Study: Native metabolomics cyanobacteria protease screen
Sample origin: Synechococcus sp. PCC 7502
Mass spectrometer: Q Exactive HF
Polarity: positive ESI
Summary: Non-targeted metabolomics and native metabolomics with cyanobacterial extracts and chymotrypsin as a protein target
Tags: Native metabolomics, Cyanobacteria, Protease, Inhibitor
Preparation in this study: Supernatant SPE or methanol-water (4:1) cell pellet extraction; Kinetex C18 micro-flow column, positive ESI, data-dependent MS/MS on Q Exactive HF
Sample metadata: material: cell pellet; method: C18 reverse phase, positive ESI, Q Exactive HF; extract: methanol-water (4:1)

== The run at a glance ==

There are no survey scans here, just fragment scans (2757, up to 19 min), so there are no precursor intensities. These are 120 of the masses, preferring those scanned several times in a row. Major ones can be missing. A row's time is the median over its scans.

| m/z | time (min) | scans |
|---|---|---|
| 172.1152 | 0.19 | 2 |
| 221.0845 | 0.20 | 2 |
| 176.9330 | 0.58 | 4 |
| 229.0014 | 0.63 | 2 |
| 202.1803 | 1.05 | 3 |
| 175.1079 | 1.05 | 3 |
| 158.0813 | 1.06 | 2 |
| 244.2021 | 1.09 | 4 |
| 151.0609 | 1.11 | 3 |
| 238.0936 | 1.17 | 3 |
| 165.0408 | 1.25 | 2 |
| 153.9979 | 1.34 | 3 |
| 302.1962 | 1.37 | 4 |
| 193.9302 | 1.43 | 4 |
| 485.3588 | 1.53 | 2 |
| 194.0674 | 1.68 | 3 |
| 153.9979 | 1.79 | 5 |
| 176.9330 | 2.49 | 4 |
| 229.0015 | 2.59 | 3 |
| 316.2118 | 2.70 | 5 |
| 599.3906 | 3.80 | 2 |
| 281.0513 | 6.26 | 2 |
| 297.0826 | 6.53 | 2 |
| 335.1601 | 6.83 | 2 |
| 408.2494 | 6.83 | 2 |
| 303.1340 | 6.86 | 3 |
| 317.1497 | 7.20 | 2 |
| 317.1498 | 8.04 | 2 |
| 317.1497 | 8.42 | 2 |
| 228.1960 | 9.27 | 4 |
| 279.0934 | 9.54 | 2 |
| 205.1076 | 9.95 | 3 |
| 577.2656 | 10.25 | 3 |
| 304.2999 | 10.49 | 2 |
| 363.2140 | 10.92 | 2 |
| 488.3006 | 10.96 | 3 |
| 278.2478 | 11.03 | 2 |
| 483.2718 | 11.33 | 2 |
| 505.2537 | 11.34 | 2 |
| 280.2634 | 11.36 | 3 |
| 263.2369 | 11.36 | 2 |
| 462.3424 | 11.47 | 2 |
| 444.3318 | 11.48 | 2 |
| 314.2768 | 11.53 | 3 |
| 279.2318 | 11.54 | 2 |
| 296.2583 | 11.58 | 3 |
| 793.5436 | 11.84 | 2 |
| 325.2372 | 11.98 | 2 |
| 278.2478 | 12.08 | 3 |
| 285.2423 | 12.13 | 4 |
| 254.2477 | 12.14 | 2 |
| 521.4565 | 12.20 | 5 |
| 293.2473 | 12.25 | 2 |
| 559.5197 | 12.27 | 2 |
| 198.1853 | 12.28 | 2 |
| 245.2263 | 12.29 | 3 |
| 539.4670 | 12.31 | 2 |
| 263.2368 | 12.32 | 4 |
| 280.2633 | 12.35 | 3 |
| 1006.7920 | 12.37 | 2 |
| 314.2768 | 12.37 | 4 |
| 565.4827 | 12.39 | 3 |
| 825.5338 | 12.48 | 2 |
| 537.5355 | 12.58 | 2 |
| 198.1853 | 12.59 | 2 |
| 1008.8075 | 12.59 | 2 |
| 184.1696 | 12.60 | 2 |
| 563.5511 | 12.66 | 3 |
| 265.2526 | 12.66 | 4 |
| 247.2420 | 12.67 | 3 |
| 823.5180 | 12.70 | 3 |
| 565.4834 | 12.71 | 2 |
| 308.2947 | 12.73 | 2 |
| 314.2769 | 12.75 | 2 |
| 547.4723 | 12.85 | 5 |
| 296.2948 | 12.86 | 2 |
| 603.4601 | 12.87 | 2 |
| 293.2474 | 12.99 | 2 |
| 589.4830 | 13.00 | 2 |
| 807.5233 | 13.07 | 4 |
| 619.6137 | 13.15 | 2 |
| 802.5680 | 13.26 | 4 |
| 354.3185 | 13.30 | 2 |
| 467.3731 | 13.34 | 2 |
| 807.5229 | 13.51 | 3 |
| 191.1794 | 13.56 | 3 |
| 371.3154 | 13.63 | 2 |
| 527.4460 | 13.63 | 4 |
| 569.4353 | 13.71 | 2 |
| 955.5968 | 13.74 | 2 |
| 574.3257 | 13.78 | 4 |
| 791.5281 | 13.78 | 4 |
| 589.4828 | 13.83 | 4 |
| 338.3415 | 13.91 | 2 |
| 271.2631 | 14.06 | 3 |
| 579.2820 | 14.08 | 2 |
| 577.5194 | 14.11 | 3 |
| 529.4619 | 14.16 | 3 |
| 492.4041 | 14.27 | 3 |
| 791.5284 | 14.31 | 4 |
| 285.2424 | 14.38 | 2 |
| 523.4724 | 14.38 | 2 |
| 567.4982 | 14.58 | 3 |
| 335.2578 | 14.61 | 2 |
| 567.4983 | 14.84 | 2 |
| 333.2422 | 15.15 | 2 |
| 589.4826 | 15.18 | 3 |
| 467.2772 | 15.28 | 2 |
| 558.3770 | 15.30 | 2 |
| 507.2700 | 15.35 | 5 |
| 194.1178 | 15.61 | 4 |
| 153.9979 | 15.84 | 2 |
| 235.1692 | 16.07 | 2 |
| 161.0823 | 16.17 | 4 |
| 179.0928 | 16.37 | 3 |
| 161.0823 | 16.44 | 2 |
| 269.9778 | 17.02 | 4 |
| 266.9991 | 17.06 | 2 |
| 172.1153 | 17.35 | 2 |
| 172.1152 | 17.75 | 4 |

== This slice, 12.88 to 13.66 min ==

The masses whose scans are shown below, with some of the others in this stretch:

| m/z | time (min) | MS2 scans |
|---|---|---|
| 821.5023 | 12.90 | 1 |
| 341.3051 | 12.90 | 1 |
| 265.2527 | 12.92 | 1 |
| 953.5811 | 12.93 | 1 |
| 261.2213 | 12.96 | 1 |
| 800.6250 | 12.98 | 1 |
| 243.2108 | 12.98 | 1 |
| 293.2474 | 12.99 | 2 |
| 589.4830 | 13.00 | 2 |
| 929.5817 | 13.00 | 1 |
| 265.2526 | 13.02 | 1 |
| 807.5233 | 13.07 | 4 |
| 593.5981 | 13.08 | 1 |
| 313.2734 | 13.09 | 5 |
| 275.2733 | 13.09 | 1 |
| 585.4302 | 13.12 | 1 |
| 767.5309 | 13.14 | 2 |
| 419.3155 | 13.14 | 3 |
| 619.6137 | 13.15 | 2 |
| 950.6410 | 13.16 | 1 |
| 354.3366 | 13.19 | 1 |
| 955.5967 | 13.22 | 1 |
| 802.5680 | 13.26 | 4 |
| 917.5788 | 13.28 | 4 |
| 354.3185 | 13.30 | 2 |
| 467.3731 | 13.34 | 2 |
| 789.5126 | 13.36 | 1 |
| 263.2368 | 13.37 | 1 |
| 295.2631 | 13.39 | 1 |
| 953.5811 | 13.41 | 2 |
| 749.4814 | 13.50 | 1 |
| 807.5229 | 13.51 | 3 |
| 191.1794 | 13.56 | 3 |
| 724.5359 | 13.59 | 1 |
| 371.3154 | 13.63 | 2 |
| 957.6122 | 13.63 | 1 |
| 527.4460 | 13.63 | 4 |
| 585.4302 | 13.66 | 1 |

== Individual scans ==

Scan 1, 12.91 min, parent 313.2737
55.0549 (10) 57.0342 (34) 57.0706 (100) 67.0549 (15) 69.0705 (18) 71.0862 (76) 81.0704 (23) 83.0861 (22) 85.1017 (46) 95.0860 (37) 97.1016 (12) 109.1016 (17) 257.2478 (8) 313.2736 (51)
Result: Likely the lipid MG 16:0 (C19H38O4, [M+H-H2O]+). Confidence 0.84.
Peak formulas, by exact mass:
m/z 313.2736 C19H37O3+ precursor
m/z 257.2478 C16H33O2+
m/z 109.1016 C8H13+
m/z 97.1016 C7H13+
m/z 95.0860 C7H11+
m/z 85.1017 C6H13+
m/z 83.0861 C6H11+
m/z 81.0704 C6H9+
m/z 71.0862 C5H11+
m/z 69.0705 C5H9+
m/z 67.0549 C5H7+
m/z 57.0706 C4H9+
m/z 57.0342 C3H5O+
m/z 55.0549 C4H7+

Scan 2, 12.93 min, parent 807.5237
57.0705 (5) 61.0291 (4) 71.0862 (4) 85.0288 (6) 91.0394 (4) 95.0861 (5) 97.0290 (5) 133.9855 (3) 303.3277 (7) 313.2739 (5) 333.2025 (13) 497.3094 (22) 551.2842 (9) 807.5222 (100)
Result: Ion formula probably C43H76NaO12+. Confidence 0.69.
Peak formulas, by exact mass:
m/z 807.5222 C43H76NaO12+ precursor
m/z 551.2842 C27H44NaO10+
m/z 497.3094 C25H46NaO8+
m/z 313.2739 C19H37O3+
m/z 97.0290 C5H5O2+
m/z 95.0861 C7H11+
m/z 91.0394 C3H7O3+
m/z 85.0288 C4H5O2+
m/z 71.0862 C5H11+
m/z 61.0291 C2H5O2+
m/z 57.0705 C4H9+

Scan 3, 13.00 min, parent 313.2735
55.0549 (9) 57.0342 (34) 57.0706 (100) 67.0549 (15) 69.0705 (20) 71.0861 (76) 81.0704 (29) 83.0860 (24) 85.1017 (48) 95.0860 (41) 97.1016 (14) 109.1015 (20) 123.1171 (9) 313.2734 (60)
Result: Likely the lipid MG 16:0 (C19H38O4, [M+H-H2O]+). Confidence 0.84.
Peak formulas, by exact mass:
m/z 313.2734 C19H37O3+ precursor
m/z 123.1171 C9H15+
m/z 109.1015 C8H13+
m/z 97.1016 C7H13+
m/z 95.0860 C7H11+
m/z 85.1017 C6H13+
m/z 83.0860 C6H11+
m/z 81.0704 C6H9+
m/z 71.0861 C5H11+
m/z 69.0705 C5H9+
m/z 67.0549 C5H7+
m/z 57.0706 C4H9+
m/z 57.0342 C3H5O+
m/z 55.0549 C4H7+

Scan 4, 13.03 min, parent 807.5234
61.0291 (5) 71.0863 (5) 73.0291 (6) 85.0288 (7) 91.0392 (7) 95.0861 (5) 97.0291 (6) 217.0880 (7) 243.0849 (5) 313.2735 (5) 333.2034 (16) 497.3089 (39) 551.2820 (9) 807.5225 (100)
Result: Ion formula probably C43H76NaO12+. Confidence 0.69.
Peak formulas, by exact mass:
m/z 807.5225 C43H76NaO12+ precursor
m/z 497.3089 C25H46NaO8+
m/z 243.0849 C9H16NaO6+
m/z 97.0291 C5H5O2+
m/z 95.0861 C7H11+
m/z 91.0392 C3H7O3+
m/z 85.0288 C4H5O2+
m/z 73.0291 C3H5O2+
m/z 71.0863 C5H11+
m/z 61.0291 C2H5O2+

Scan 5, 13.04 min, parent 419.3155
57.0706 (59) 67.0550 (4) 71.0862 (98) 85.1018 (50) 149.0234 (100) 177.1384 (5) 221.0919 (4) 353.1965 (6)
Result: Fragments with one fitting formula: 149.0234 C8H5O3+, 85.1018 C6H13+, 71.0862 C5H11+.

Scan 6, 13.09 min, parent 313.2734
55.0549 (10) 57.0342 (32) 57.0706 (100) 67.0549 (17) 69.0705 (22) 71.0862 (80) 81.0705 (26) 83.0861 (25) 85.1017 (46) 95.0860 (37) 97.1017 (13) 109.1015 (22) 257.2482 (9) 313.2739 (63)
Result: Likely the lipid MG 16:0 (C19H38O4, [M+H-H2O]+). Confidence 0.84.
Peak formulas, by exact mass:
m/z 313.2739 C19H37O3+ precursor
m/z 257.2482 C16H33O2+
m/z 109.1015 C8H13+
m/z 97.1017 C7H13+
m/z 95.0860 C7H11+
m/z 85.1017 C6H13+
m/z 83.0861 C6H11+
m/z 81.0705 C6H9+
m/z 71.0862 C5H11+
m/z 69.0705 C5H9+
m/z 67.0549 C5H7+
m/z 57.0706 C4H9+
m/z 57.0342 C3H5O+
m/z 55.0549 C4H7+

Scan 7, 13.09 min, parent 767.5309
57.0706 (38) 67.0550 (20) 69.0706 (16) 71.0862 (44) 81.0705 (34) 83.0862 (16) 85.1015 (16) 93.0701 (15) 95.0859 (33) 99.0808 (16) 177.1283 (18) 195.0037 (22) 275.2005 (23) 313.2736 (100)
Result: Fragments with one fitting formula: 99.0808 C6H11O+, 95.0859 C7H11+, 93.0701 C7H9+, 85.1015 C6H13+, 83.0862 C6H11+, 81.0705 C6H9+, 71.0862 C5H11+, 69.0706 C5H9+.

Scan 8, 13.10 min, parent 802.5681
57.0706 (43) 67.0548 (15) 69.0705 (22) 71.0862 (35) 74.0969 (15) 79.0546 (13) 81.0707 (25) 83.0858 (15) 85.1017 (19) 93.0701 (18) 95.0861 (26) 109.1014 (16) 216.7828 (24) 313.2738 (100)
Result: Fragments with one fitting formula: 109.1014 C8H13+, 95.0861 C7H11+, 93.0701 C7H9+, 85.1017 C6H13+, 83.0858 C6H11+, 79.0546 C6H7+, 74.0969 C4H12N+, 71.0862 C5H11+, 69.0705 C5H9+, 67.0548 C5H7+.

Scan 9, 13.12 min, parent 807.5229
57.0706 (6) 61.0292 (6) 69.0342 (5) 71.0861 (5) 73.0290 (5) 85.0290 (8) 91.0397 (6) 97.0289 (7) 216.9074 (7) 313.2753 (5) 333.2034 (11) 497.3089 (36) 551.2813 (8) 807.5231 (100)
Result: Ion formula probably C43H76NaO12+. Confidence 0.69.
Peak formulas, by exact mass:
m/z 807.5231 C43H76NaO12+ precursor
m/z 497.3089 C25H46NaO8+
m/z 313.2753 C19H37O3+
m/z 97.0289 C5H5O2+
m/z 91.0397 C3H7O3+
m/z 85.0290 C4H5O2+
m/z 73.0290 C3H5O2+
m/z 71.0861 C5H11+
m/z 69.0342 C4H5O+
m/z 61.0292 C2H5O2+
m/z 57.0706 C4H9+

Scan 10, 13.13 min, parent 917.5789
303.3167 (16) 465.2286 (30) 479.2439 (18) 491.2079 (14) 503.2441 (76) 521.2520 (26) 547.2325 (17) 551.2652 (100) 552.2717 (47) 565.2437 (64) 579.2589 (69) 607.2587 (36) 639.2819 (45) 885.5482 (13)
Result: Ion formula probably C56H77N4O7+. Confidence 0.54.
Peak formulas, by exact mass:
m/z 639.2819 C36H39N4O7+
m/z 552.2717 C30H38N3O7+
m/z 551.2652 C30H37N3O7+•
m/z 547.2325 C30H33N3O7+•
m/z 503.2441 C31H35O6+
m/z 491.2079 C29H31O7+
m/z 479.2439 C29H35O6+
m/z 465.2286 C28H33O6+
Structure candidates for C56H76N4O7 [M+H]+, most likely first:
0.27 C=Cc1c(C)c2cc3nc(c4c5nc(cc6[nH]c(cc1[nH]2)c(C)c6CC)C(C)=C5C(=O)OC4(OC)C(=O)OC)C(CCC(=O)OCC=C(C)CCCC(C)CCCC(C)CCCC(C)C)C3C
0.04 C=Cc1c2[nH]c(c1C)C=C1N=C(C(=C(O)C(=O)OC)C3=NC(=CC4=NC(=C2)C(C)=C4CC)C(C)=C3C(=O)OC)C(CCC(=O)OCC=C(C)CCCC(C)CCCC(C)CCCC(C)C)C1C
0.69 none of these

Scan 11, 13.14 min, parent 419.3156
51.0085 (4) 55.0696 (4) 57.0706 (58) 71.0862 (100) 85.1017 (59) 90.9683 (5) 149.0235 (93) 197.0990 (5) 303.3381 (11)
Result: Tentative formulas, best first: C26H43O4+, score 0.84. Top candidate: [M+H]+ of C26H42O4. Assuming C26H43O4+: peaks explained: 149.0235 C8H5O3+, 85.1017 C6H13+, 71.0862 C5H11+, 57.0706 C4H9+.

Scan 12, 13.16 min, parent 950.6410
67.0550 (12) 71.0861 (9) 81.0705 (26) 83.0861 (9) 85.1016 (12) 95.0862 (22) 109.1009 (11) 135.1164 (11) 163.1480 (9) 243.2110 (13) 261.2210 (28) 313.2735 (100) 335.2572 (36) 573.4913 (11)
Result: Fragments with one fitting formula: 95.0862 C7H11+, 85.1016 C6H13+, 83.0861 C6H11+, 81.0705 C6H9+, 71.0861 C5H11+.

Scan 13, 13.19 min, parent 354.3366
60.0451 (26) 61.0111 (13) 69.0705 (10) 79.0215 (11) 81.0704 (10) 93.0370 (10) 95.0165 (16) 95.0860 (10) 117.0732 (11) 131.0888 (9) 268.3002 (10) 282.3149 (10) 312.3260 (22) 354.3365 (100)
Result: Composition C22H44NO2+; not identified further.

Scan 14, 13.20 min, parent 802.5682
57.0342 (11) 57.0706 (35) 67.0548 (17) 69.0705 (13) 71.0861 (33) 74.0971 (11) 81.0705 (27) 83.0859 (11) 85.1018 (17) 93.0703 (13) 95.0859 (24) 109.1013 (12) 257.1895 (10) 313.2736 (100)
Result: Fragments with one fitting formula: 109.1013 C8H13+, 95.0859 C7H11+, 93.0703 C7H9+, 85.1018 C6H13+, 83.0859 C6H11+, 81.0705 C6H9+, 74.0971 C4H12N+, 71.0861 C5H11+, 69.0705 C5H9+, 67.0548 C5H7+.

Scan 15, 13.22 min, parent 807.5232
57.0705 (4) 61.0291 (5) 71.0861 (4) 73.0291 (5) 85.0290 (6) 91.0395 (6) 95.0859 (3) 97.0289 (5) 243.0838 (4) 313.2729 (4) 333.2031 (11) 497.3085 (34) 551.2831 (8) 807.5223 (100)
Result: Fragments with one fitting formula: 97.0289 C5H5O2+, 95.0859 C7H11+, 91.0395 C3H7O3+, 85.0290 C4H5O2+, 73.0291 C3H5O2+, 71.0861 C5H11+, 57.0705 C4H9+.

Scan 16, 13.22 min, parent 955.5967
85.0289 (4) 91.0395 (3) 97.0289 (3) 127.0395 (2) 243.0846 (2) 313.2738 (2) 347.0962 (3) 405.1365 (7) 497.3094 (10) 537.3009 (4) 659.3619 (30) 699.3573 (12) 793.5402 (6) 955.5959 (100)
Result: Fragments with one fitting formula: 127.0395 C6H7O3+, 97.0289 C5H5O2+, 91.0395 C3H7O3+, 85.0289 C4H5O2+.

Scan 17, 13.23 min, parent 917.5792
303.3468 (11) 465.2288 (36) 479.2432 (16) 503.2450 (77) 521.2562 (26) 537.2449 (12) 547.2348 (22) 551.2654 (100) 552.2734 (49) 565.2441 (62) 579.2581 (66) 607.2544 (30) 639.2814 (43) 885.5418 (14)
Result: Ion formula probably C56H77N4O7+. Confidence 0.54.
Peak formulas, by exact mass:
m/z 552.2734 C30H38N3O7+
m/z 551.2654 C30H37N3O7+•
m/z 547.2348 C33H31N4O4+
Structure candidates for C56H76N4O7 [M+H]+, most likely first:
0.27 C=Cc1c(C)c2cc3nc(c4c5nc(cc6[nH]c(cc1[nH]2)c(C)c6CC)C(C)=C5C(=O)OC4(OC)C(=O)OC)C(CCC(=O)OCC=C(C)CCCC(C)CCCC(C)CCCC(C)C)C3C
0.04 C=Cc1c2[nH]c(c1C)C=C1N=C(C(=C(O)C(=O)OC)C3=NC(=CC4=NC(=C2)C(C)=C4CC)C(C)=C3C(=O)OC)C(CCC(=O)OCC=C(C)CCCC(C)CCCC(C)CCCC(C)C)C1C
0.69 none of these

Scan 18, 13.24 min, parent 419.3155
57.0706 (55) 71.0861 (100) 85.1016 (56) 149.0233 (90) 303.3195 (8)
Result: Fragments with one fitting formula: 85.1016 C6H13+, 71.0861 C5H11+.

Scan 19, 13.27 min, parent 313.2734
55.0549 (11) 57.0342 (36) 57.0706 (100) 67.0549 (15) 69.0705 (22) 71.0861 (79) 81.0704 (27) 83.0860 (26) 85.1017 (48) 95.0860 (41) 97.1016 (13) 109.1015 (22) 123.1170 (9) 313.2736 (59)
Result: Likely the lipid MG 16:0 (C19H38O4, [M+H-H2O]+). Confidence 0.84.
Peak formulas, by exact mass:
m/z 313.2736 C19H37O3+ precursor
m/z 123.1170 C9H15+
m/z 109.1015 C8H13+
m/z 97.1016 C7H13+
m/z 95.0860 C7H11+
m/z 85.1017 C6H13+
m/z 83.0860 C6H11+
m/z 81.0704 C6H9+
m/z 71.0861 C5H11+
m/z 69.0705 C5H9+
m/z 67.0549 C5H7+
m/z 57.0706 C4H9+
m/z 57.0342 C3H5O+
m/z 55.0549 C4H7+

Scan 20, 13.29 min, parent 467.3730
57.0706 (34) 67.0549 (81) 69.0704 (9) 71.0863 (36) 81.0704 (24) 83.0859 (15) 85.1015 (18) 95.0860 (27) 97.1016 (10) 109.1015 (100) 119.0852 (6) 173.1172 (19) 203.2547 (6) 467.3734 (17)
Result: Ion formula probably C28H51O5+. Confidence 0.81.
Peak formulas, by exact mass:
m/z 467.3734 C28H51O5+ precursor
m/z 173.1172 C9H17O3+
m/z 119.0852 C9H11+
m/z 109.1015 C8H13+
m/z 97.1016 C7H13+
m/z 95.0860 C7H11+
m/z 85.1015 C6H13+
m/z 83.0859 C6H11+
m/z 81.0704 C6H9+
m/z 71.0863 C5H11+
m/z 69.0704 C5H9+
m/z 67.0549 C5H7+
m/z 57.0706 C4H9+

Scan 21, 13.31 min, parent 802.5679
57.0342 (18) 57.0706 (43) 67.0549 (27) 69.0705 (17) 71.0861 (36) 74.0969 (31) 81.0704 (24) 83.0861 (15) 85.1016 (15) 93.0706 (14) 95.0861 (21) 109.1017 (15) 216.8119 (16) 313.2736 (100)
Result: Fragments with one fitting formula: 109.1017 C8H13+, 95.0861 C7H11+, 93.0706 C7H9+, 85.1016 C6H13+, 83.0861 C6H11+, 81.0704 C6H9+, 74.0969 C4H12N+, 71.0861 C5H11+, 69.0705 C5H9+, 67.0549 C5H7+.

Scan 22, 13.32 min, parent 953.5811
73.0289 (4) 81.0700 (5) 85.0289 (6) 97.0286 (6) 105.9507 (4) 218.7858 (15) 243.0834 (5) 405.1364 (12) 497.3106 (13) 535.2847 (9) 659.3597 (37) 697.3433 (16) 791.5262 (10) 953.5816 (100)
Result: Fragments with one fitting formula: 97.0286 C5H5O2+, 85.0289 C4H5O2+, 81.0700 C6H9+, 73.0289 C3H5O2+.

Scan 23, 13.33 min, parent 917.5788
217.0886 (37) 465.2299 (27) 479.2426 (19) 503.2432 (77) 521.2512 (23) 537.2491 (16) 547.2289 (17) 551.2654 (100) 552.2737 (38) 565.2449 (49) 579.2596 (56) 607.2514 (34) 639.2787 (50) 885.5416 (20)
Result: Ion formula probably C56H77N4O7+. Confidence 0.54.
Peak formulas, by exact mass:
m/z 565.2449 C33H33N4O5+
m/z 552.2737 C30H38N3O7+
m/z 551.2654 C30H37N3O7+•
m/z 537.2491 C29H35N3O7+•
m/z 479.2426 C27H33N3O5+•
m/z 217.0886 C16H11N+•
Structure candidates for C56H76N4O7 [M+H]+, most likely first:
0.27 C=Cc1c(C)c2cc3nc(c4c5nc(cc6[nH]c(cc1[nH]2)c(C)c6CC)C(C)=C5C(=O)OC4(OC)C(=O)OC)C(CCC(=O)OCC=C(C)CCCC(C)CCCC(C)CCCC(C)C)C3C
0.04 C=Cc1c2[nH]c(c1C)C=C1N=C(C(=C(O)C(=O)OC)C3=NC(=CC4=NC(=C2)C(C)=C4CC)C(C)=C3C(=O)OC)C(CCC(=O)OCC=C(C)CCCC(C)CCCC(C)CCCC(C)C)C1C
0.69 none of these

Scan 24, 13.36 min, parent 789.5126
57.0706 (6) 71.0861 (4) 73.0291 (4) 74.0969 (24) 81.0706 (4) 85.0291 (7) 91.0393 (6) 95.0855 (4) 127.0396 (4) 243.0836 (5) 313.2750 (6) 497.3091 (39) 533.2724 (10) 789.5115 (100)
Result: Fragments with one fitting formula: 127.0396 C6H7O3+, 95.0855 C7H11+, 91.0393 C3H7O3+, 85.0291 C4H5O2+, 81.0706 C6H9+, 74.0969 C4H12N+, 71.0861 C5H11+.

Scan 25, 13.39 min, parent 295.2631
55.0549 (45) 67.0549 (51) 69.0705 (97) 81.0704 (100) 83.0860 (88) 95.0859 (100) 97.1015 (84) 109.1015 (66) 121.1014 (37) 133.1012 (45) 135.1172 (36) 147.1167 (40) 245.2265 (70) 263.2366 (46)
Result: A weak lead: FA 18:1;O methyl ester, C19H36O3, [M+H-H2O]+. Confidence 0.66.
Peak formulas, by exact mass:
m/z 245.2265 C18H29+
m/z 147.1167 C11H15+
m/z 135.1172 C10H15+
m/z 133.1012 C10H13+
m/z 121.1014 C9H13+
m/z 109.1015 C8H13+
m/z 97.1015 C7H13+
m/z 95.0859 C7H11+
m/z 83.0860 C6H11+
m/z 81.0704 C6H9+
m/z 69.0705 C5H9+
m/z 67.0549 C5H7+
m/z 55.0549 C4H7+

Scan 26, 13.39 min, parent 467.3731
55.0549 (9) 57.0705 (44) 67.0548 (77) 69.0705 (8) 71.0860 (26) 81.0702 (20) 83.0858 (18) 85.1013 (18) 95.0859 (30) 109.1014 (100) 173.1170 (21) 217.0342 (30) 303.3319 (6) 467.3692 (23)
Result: Ion formula probably C28H51O5+. Confidence 0.81.
Peak formulas, by exact mass:
m/z 467.3692 C28H51O5+ precursor
m/z 173.1170 C9H17O3+
m/z 109.1014 C8H13+
m/z 95.0859 C7H11+
m/z 85.1013 C6H13+
m/z 83.0858 C6H11+
m/z 81.0702 C6H9+
m/z 71.0860 C5H11+
m/z 69.0705 C5H9+
m/z 67.0548 C5H7+
m/z 57.0705 C4H9+
m/z 55.0549 C4H7+

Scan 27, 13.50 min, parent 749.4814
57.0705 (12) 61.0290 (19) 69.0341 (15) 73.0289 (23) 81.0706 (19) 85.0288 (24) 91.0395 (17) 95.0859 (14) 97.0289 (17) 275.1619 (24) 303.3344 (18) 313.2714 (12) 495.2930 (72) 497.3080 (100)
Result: Fragments with one fitting formula: 97.0289 C5H5O2+, 95.0859 C7H11+, 91.0395 C3H7O3+, 85.0288 C4H5O2+, 81.0706 C6H9+, 73.0289 C3H5O2+, 69.0341 C4H5O+, 61.0290 C2H5O2+, 57.0705 C4H9+.

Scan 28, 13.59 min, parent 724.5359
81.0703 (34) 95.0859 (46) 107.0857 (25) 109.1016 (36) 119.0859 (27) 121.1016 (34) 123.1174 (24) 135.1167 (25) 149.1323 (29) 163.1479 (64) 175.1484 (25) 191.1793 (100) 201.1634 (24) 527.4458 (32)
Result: Fragments with one fitting formula: 123.1174 C9H15+, 121.1016 C9H13+, 119.0859 C9H11+, 109.1016 C8H13+, 107.0857 C8H11+, 95.0859 C7H11+, 81.0703 C6H9+.

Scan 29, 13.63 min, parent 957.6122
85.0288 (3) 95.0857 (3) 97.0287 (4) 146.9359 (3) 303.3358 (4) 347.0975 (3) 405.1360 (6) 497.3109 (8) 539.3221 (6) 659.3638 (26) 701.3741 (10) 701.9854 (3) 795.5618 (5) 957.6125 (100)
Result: Precursor loses C6H10O5 to 795.5618. Fragments with one fitting formula: 97.0287 C5H5O2+, 95.0857 C7H11+, 85.0288 C4H5O2+.

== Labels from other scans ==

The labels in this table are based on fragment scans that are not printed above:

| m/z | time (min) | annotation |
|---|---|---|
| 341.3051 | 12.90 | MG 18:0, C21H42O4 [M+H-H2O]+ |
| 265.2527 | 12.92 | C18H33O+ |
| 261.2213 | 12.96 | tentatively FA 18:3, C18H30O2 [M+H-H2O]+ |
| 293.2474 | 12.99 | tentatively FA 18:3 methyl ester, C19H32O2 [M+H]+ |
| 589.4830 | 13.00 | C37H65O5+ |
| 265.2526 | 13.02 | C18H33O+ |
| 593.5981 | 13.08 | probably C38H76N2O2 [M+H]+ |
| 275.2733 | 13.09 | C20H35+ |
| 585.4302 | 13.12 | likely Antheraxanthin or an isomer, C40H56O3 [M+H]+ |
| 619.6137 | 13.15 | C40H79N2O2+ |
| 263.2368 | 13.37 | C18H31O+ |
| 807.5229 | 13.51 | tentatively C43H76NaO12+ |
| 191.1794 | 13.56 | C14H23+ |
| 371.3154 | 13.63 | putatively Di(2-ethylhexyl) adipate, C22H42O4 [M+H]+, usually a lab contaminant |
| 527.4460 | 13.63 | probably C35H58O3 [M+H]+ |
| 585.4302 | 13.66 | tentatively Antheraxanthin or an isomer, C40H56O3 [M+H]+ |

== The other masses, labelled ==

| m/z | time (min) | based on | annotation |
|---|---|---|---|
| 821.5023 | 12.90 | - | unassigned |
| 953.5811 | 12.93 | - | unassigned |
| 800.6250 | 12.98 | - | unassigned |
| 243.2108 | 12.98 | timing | probably [M+H-2H2O]+ of the molecule that gives 261.2213 (tentatively FA 18:3) |
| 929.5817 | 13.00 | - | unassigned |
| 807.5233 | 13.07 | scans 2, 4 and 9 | tentatively C43H76NaO12+ |
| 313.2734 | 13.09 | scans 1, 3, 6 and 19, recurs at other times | likely MG 16:0, C19H38O4 [M+H-H2O]+ (perhaps background, or a peak's tail) |
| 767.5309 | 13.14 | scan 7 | unassigned |
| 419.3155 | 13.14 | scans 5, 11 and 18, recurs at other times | unassigned (perhaps background, or a peak's tail) |
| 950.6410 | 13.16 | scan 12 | unassigned |
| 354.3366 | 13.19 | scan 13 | probably C22H44NO2+ |
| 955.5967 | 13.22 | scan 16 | unassigned |
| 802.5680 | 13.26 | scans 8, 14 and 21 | unassigned |
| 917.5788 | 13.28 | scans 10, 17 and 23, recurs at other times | tentatively C56H77N4O7+ (perhaps background, or a peak's tail) |
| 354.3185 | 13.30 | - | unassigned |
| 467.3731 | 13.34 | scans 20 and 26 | tentatively C28H51O5+ |
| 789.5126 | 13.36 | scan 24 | unassigned |
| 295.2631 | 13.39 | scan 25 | tentatively FA 18:1;O methyl ester, C19H36O3 [M+H-H2O]+ |
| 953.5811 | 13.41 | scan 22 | unassigned |
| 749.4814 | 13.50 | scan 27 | unassigned |
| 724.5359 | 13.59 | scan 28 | unassigned |
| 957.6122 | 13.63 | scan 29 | unassigned |

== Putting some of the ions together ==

- At 12.96 min, 2 masses probably come from one molecule, tentatively FA 18:3 (C18H30O2): 261.2213 [M+H-H2O]+ and 243.2108 [M+H-2H2O]+.